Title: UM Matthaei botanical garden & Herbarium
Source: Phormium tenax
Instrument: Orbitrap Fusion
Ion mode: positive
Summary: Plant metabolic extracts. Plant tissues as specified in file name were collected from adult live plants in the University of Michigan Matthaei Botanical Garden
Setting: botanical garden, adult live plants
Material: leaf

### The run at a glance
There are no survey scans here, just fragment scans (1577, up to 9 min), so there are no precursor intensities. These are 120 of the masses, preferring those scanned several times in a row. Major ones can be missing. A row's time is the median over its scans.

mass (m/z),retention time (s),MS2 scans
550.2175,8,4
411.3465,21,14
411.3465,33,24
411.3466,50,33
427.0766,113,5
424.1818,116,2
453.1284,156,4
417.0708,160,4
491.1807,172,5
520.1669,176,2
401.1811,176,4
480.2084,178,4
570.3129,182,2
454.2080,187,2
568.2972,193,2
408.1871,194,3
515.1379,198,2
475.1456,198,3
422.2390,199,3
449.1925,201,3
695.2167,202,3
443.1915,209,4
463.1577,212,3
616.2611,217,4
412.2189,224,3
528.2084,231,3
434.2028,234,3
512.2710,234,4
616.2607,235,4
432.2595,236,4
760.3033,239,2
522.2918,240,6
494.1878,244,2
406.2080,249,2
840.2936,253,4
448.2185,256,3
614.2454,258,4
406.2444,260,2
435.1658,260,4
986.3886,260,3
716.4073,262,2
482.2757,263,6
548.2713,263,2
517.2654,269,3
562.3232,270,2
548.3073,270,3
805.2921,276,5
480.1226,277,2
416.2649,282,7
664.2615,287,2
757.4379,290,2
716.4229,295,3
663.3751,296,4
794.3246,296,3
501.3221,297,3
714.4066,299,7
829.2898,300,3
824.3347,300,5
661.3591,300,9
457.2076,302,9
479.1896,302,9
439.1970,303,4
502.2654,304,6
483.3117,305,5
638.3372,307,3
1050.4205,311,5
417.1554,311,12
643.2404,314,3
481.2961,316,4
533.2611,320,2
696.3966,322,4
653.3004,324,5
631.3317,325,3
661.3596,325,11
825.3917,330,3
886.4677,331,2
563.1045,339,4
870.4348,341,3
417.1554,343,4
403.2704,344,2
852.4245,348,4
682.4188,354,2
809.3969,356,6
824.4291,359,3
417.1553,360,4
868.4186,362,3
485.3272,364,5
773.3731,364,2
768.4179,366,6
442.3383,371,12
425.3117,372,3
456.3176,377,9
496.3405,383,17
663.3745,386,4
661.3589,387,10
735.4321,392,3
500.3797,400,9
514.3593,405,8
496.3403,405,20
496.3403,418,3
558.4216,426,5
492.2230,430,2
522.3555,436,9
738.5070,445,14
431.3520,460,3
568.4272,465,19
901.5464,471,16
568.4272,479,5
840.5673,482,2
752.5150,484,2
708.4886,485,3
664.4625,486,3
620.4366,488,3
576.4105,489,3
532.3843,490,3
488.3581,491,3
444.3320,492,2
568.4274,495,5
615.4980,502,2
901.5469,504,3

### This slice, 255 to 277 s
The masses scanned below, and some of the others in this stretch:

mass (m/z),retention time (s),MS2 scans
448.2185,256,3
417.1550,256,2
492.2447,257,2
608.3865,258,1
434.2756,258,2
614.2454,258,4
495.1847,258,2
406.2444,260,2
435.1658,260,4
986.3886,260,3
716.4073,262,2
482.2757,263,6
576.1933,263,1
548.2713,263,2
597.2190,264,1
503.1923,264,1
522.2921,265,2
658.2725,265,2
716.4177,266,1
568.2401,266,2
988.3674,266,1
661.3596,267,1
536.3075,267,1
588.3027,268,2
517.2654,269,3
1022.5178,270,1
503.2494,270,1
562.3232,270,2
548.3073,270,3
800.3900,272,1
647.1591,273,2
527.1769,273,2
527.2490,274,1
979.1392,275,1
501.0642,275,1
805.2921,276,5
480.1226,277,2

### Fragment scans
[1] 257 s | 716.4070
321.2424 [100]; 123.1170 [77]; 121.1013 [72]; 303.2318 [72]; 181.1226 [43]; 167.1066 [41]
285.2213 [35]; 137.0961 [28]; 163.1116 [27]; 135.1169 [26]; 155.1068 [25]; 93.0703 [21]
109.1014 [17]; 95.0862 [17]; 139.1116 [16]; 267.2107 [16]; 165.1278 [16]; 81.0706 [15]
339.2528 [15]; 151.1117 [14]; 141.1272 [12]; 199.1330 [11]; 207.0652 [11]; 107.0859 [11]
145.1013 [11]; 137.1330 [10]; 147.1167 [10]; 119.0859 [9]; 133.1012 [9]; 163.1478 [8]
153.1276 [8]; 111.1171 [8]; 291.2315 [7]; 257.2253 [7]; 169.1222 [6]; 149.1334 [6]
Ranked ion formulas (unconfirmed): C32H62NO16+, score 0.81. The first would be C32H58O16 as [M+NH4]+. Assuming C32H62NO16+: assigned ions: 339.2528 C20H35O4+, 321.2424 C20H33O3+, 303.2318 C20H31O2+, 291.2315 C19H31O2+, 285.2213 C20H29O+, 267.2107 C20H27+, 207.0652 C11H11O4+, 199.1330 C11H19O3+, 181.1226 C11H17O2+, 169.1222 C10H17O2+, 167.1066 C10H15O2+, 165.1278 C11H17O+, 163.1478 C12H19+, 163.1116 C11H15O+, 155.1068 C9H15O2+, 153.1276 C10H17O+, 151.1117 C10H15O+, 149.1334 C11H17+, 147.1167 C11H15+, 145.1013 C11H13+, 141.1272 C9H17O+, 139.1116 C9H15O+, 137.1330 C10H17+, 137.0961 C9H13O+, 135.1169 C10H15+, 133.1012 C10H13+, 123.1170 C9H15+, 121.1013 C9H13+, 119.0859 C9H11+, 111.1171 C8H15+, 109.1014 C8H13+, 107.0859 C8H11+, 95.0862 C7H11+, 93.0703 C7H9+, 81.0706 C6H9+.

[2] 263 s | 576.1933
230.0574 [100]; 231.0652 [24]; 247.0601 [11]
Level 4: C24H30O15 | [M+NH4]+.
Peak assignments: 230.0574 C13H10O4+•; 231.0652 C13H11O4+; 247.0601 C13H11O5+

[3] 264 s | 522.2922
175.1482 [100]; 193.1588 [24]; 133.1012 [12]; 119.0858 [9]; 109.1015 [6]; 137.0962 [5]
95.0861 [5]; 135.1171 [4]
Level 3: related to the [M+NH4]+ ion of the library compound, CC(C=CC1(O)C(C)CC(=O)CC1(C)C)OC1OC(COC2OCC(O)C(O)C2O)C(O)C(O)C1O, with -O (-15.9949 Da). 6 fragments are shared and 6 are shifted. Ion C24H44NO11+, neutral C24H40O11. The link is tentative.
Peak assignments: 95.0861 C7H11+; 109.1015 C8H13+; 119.0858 C9H11+; 133.1012 C10H13+; 135.1171 C10H15+; 137.0962 C9H13O+; 175.1482 C13H19+; 193.1588 C13H21O+

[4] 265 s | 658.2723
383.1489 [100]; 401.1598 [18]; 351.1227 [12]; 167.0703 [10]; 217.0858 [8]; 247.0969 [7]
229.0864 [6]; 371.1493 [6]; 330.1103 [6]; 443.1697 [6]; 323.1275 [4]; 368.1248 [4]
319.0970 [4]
Ion C30H44NO15+, likely [M+NH4]+ of C30H40O15; structure open. Some main peaks are unassigned, so the spectrum may be mixed.

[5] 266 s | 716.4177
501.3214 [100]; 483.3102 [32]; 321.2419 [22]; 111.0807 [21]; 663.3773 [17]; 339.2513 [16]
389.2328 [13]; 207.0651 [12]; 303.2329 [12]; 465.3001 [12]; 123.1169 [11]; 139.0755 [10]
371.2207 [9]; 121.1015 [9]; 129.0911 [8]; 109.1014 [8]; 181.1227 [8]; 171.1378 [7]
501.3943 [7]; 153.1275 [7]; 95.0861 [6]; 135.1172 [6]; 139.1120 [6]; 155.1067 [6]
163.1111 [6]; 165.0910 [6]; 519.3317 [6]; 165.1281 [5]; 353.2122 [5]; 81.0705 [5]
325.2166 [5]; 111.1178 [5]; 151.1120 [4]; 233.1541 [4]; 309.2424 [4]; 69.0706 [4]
Small ions: 171.1378 C10H19O2+, 165.1281 C11H17O+, 155.1067 C9H15O2+, 153.1275 C10H17O+, 139.1120 C9H15O+, 135.1172 C10H15+, 129.0911 C7H13O2+, 123.1169 C9H15+, 121.1015 C9H13+, 111.0807 C7H11O+, 109.1014 C8H13+, 95.0861 C7H11+. Ranked ion formulas (unconfirmed): C43H58NO8+, score 0.39.

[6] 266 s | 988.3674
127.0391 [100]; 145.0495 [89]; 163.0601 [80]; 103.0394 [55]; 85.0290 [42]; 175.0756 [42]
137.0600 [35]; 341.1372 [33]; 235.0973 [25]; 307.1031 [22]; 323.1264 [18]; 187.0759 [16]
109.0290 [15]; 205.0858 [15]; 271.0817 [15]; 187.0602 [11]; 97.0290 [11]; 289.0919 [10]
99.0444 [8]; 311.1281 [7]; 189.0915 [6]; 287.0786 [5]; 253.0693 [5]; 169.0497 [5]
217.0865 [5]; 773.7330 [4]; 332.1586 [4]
Best ion formula, uncertain: C44H62NO24+. (p = 0.88).
Peak assignments: 85.0290 C4H5O2+; 97.0290 C5H5O2+; 99.0444 C5H7O2+; 103.0394 C4H7O3+; 109.0290 C6H5O2+; 127.0391 C6H7O3+; 137.0600 C8H9O2+; 145.0495 C6H9O4+; 163.0601 C6H11O5+; 169.0497 C8H9O4+; 175.0756 C11H11O2+; 187.0602 C8H11O5+; 187.0759 C12H11O2+; 189.0915 C12H13O2+; 205.0858 C12H13O3+; 217.0865 C13H13O3+; 235.0973 C13H15O4+; 271.0817 C12H15O7+; 289.0919 C12H17O8+; 307.1031 C12H19O9+; 311.1281 C19H19O4+

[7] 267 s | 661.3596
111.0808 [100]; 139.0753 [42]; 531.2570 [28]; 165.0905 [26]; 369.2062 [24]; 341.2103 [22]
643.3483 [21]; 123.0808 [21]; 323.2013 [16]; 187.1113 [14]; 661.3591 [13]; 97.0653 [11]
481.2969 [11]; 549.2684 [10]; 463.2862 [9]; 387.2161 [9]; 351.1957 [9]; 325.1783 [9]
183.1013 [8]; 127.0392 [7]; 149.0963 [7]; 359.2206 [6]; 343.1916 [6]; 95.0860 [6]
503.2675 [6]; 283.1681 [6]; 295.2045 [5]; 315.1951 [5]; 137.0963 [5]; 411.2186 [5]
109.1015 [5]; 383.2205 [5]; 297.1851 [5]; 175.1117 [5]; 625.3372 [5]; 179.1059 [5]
Ion formula C36H53O11+; adduct and structure open. (p = 0.94). Likely class: Steroids and steroid derivatives.
Peak assignments: 95.0860 C7H11+; 97.0653 C6H9O+; 109.1015 C8H13+; 111.0808 C7H11O+; 123.0808 C8H11O+; 127.0392 C6H7O3+; 137.0963 C9H13O+; 139.0753 C8H11O2+; 149.0963 C10H13O+; 165.0905 C10H13O2+; 175.1117 C12H15O+; 179.1059 C11H15O2+; 183.1013 C10H15O3+; 187.1113 C13H15O+; 297.1851 C20H25O2+; 315.1951 C20H27O3+; 323.2013 C22H27O2+; 341.2103 C22H29O3+; 343.1916 C21H27O4+; 351.1957 C23H27O3+; 359.2206 C22H31O4+; 369.2062 C23H29O4+; 383.2205 C24H31O4+; 387.2161 C23H31O5+; 463.2862 C30H39O4+; 481.2969 C30H41O5+; 549.2684 C29H41O10+; 625.3372 C36H49O9+ loss of 2 H2O; 643.3483 C36H51O10+ loss of H2O; 661.3591 C36H53O11+ precursor

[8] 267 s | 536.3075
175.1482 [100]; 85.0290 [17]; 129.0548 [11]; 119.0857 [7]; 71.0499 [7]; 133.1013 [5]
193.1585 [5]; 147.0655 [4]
Ion C25H46NO11+, likely [M+NH4]+ of C25H42O11; structure open. (p = 0.97).
Peak assignments: 71.0499 C4H7O+; 85.0290 C4H5O2+; 119.0857 C9H11+; 129.0548 C6H9O3+; 133.1013 C10H13+; 147.0655 C6H11O4+; 175.1482 C13H19+; 193.1585 C13H21O+

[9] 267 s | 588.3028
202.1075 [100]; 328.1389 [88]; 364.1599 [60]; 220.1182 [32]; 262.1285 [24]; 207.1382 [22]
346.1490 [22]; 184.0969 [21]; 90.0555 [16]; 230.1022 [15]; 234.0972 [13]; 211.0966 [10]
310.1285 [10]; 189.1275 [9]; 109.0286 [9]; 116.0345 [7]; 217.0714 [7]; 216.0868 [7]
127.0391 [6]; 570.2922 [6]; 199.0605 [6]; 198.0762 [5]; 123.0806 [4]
Ion formula C28H46NO12+; adduct and structure open. (p = 0.95).
Peak assignments: 90.0555 C3H8NO2+; 109.0286 C6H5O2+; 116.0345 C4H6NO3+; 123.0806 C8H11O+; 127.0391 C6H7O3+; 184.0969 C9H14NO3+; 189.1275 C13H17O+; 198.0762 C9H12NO4+; 199.0605 C9H11O5+; 202.1075 C9H16NO4+; 207.1382 C13H19O2+; 211.0966 C11H15O4+; 216.0868 C9H14NO5+; 217.0714 C9H13O6+; 220.1182 C9H18NO5+; 230.1022 C10H16NO5+; 234.0972 C9H16NO6+; 262.1285 C11H20NO6+; 310.1285 C15H20NO6+; 328.1389 C15H22NO7+; 346.1490 C15H24NO8+; 364.1599 C15H26NO9+; 570.2922 C28H44NO11+ loss of H2O

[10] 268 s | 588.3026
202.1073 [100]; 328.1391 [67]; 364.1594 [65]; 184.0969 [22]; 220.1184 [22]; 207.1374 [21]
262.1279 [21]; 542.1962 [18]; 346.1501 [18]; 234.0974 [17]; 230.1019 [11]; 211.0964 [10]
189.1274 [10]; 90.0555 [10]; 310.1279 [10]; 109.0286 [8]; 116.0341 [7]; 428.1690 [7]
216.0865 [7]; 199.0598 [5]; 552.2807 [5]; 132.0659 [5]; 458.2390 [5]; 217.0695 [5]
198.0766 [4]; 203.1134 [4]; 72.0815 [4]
Ion formula C28H46NO12+; adduct and structure open. (p = 0.95).
Peak assignments: 72.0815 C4H10N+; 90.0555 C3H8NO2+; 109.0286 C6H5O2+; 116.0341 C4H6NO3+; 132.0659 C5H10NO3+; 184.0969 C9H14NO3+; 189.1274 C13H17O+; 198.0766 C9H12NO4+; 199.0598 C9H11O5+; 202.1073 C9H16NO4+; 207.1374 C13H19O2+; 211.0964 C11H15O4+; 216.0865 C9H14NO5+; 220.1184 C9H18NO5+; 230.1019 C10H16NO5+; 234.0974 C9H16NO6+; 262.1279 C11H20NO6+; 310.1279 C15H20NO6+; 328.1391 C15H22NO7+; 346.1501 C15H24NO8+; 364.1594 C15H26NO9+; 458.2390 C22H36NO9+; 552.2807 C28H42NO10+ loss of 2 H2O

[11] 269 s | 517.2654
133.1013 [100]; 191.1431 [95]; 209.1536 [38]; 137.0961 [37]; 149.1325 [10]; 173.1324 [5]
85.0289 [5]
Ion formula C25H41O11+; adduct and structure open. (p = 1.00). Likely class: Fatty Acyls.
Peak assignments: 85.0289 C4H5O2+; 133.1013 C10H13+; 137.0961 C9H13O+; 149.1325 C11H17+; 173.1324 C13H17+; 191.1431 C13H19O+; 209.1536 C13H21O2+

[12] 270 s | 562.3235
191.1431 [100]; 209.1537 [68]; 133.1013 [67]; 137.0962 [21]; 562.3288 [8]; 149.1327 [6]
Best ion formula, uncertain: C27H48NO11+. Another ion of the same compound would help confirm this. (p = 0.69).
Peak assignments: 133.1013 C10H13+; 137.0962 C9H13O+; 149.1327 C11H17+; 191.1431 C13H19O+; 209.1537 C13H21O2+; 562.3288 C27H48NO11+ precursor

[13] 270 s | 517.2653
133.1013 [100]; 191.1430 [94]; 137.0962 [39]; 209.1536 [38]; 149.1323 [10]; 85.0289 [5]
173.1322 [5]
Ion formula C25H41O11+; adduct and structure open. (p = 1.00). Likely class: Fatty Acyls.
Peak assignments: 85.0289 C4H5O2+; 133.1013 C10H13+; 137.0962 C9H13O+; 149.1323 C11H17+; 173.1322 C13H17+; 191.1430 C13H19O+; 209.1536 C13H21O2+

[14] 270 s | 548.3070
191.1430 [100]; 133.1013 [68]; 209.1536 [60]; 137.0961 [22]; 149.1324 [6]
Ion formula C26H46NO11+; adduct and structure open. (p = 0.99). Likely class: Fatty Acyls.
Peak assignments: 133.1013 C10H13+; 137.0961 C9H13O+; 149.1324 C11H17+; 191.1430 C13H19O+; 209.1536 C13H21O2+

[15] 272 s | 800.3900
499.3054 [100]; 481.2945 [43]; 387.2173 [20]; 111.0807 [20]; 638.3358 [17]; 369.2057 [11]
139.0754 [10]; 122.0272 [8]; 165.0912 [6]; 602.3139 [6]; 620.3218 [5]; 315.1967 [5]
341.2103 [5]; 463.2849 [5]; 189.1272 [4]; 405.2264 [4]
Ion C39H62NO14S+, likely [M+H]+ of C39H61NO14S; structure open. (p = 0.74). Likely class: Steroids and steroid derivatives.
Peak assignments: 111.0807 C7H11O+; 122.0272 C3H8NO2S+; 139.0754 C8H11O2+; 165.0912 C10H13O2+; 189.1272 C13H17O+; 315.1967 C20H27O3+; 341.2103 C22H29O3+; 369.2057 C23H29O4+; 387.2173 C23H31O5+; 463.2849 C30H39O4+; 481.2945 C30H41O5+; 499.3054 C30H43O6+; 602.3139 C33H48NO7S+; 620.3218 C36H46NO8+; 638.3358 C33H52NO9S+
Possible structures for C39H61NO14S [M+H]+ (probability): CC1(C)C(=O)C(OC2OC(CO)C(O)C(O)C2O)CC2C1=CCC1C2(C)C(=O)CC2(C)C(C(C)(O)C(=O)CC(SCC(N)C(=O)O)C(C)(C)O)C(O)CC12C (in silico) 0.14; not listed 0.86

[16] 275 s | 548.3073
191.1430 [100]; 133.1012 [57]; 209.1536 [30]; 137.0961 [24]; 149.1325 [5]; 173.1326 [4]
Ion formula C26H46NO11+; adduct and structure open. (p = 0.99). Likely class: Fatty Acyls.
Peak assignments: 133.1012 C10H13+; 137.0961 C9H13O+; 149.1325 C11H17+; 173.1326 C13H17+; 191.1430 C13H19O+; 209.1536 C13H21O2+

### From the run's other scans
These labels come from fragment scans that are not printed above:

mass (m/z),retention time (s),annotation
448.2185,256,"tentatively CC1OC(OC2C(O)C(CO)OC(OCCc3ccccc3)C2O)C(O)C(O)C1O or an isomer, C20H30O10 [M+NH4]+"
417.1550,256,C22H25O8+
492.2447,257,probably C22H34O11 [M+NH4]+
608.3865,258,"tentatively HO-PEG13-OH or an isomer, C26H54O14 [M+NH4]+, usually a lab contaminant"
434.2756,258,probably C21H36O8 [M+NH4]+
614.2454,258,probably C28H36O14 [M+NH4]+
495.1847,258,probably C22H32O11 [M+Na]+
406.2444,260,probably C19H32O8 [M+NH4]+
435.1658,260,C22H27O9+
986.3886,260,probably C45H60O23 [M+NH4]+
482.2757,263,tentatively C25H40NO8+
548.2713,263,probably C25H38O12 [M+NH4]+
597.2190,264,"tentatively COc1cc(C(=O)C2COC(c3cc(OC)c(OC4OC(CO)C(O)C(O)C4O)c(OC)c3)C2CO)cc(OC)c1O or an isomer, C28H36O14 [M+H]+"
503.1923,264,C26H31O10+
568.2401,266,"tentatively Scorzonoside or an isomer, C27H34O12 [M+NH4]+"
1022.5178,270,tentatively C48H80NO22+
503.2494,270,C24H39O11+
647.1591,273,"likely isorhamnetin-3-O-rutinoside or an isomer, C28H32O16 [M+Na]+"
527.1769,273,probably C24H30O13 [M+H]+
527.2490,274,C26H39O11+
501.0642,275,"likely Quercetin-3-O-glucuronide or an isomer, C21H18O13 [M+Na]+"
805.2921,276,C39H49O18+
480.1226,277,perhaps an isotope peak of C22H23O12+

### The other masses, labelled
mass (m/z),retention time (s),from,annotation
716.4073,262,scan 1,unassigned
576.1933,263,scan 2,probably C24H30O15 [M+NH4]+
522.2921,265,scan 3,probably C24H40O11 [M+NH4]+
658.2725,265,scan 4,probably C30H40O15 [M+NH4]+ (the spectrum may be mixed)
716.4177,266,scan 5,unassigned
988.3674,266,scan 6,tentatively C44H62NO24+
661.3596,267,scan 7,C36H53O11+
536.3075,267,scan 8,probably C25H42O11 [M+NH4]+
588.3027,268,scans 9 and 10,C28H46NO12+
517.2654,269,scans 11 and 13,C25H41O11+
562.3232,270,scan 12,tentatively C27H48NO11+
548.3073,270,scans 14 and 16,C26H46NO11+
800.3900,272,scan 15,probably C39H61NO14S [M+H]+
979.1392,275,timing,probably [2M+Na]+ of the molecule that gives 501.0642 (likely Quercetin-3-O-glucuronide or an isomer)

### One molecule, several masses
- At 275 s, 2 masses probably come from one molecule, likely Quercetin-3-O-glucuronide or an isomer (C21H18O13): 501.0642 [M+Na]+ and 979.1392 [2M+Na]+.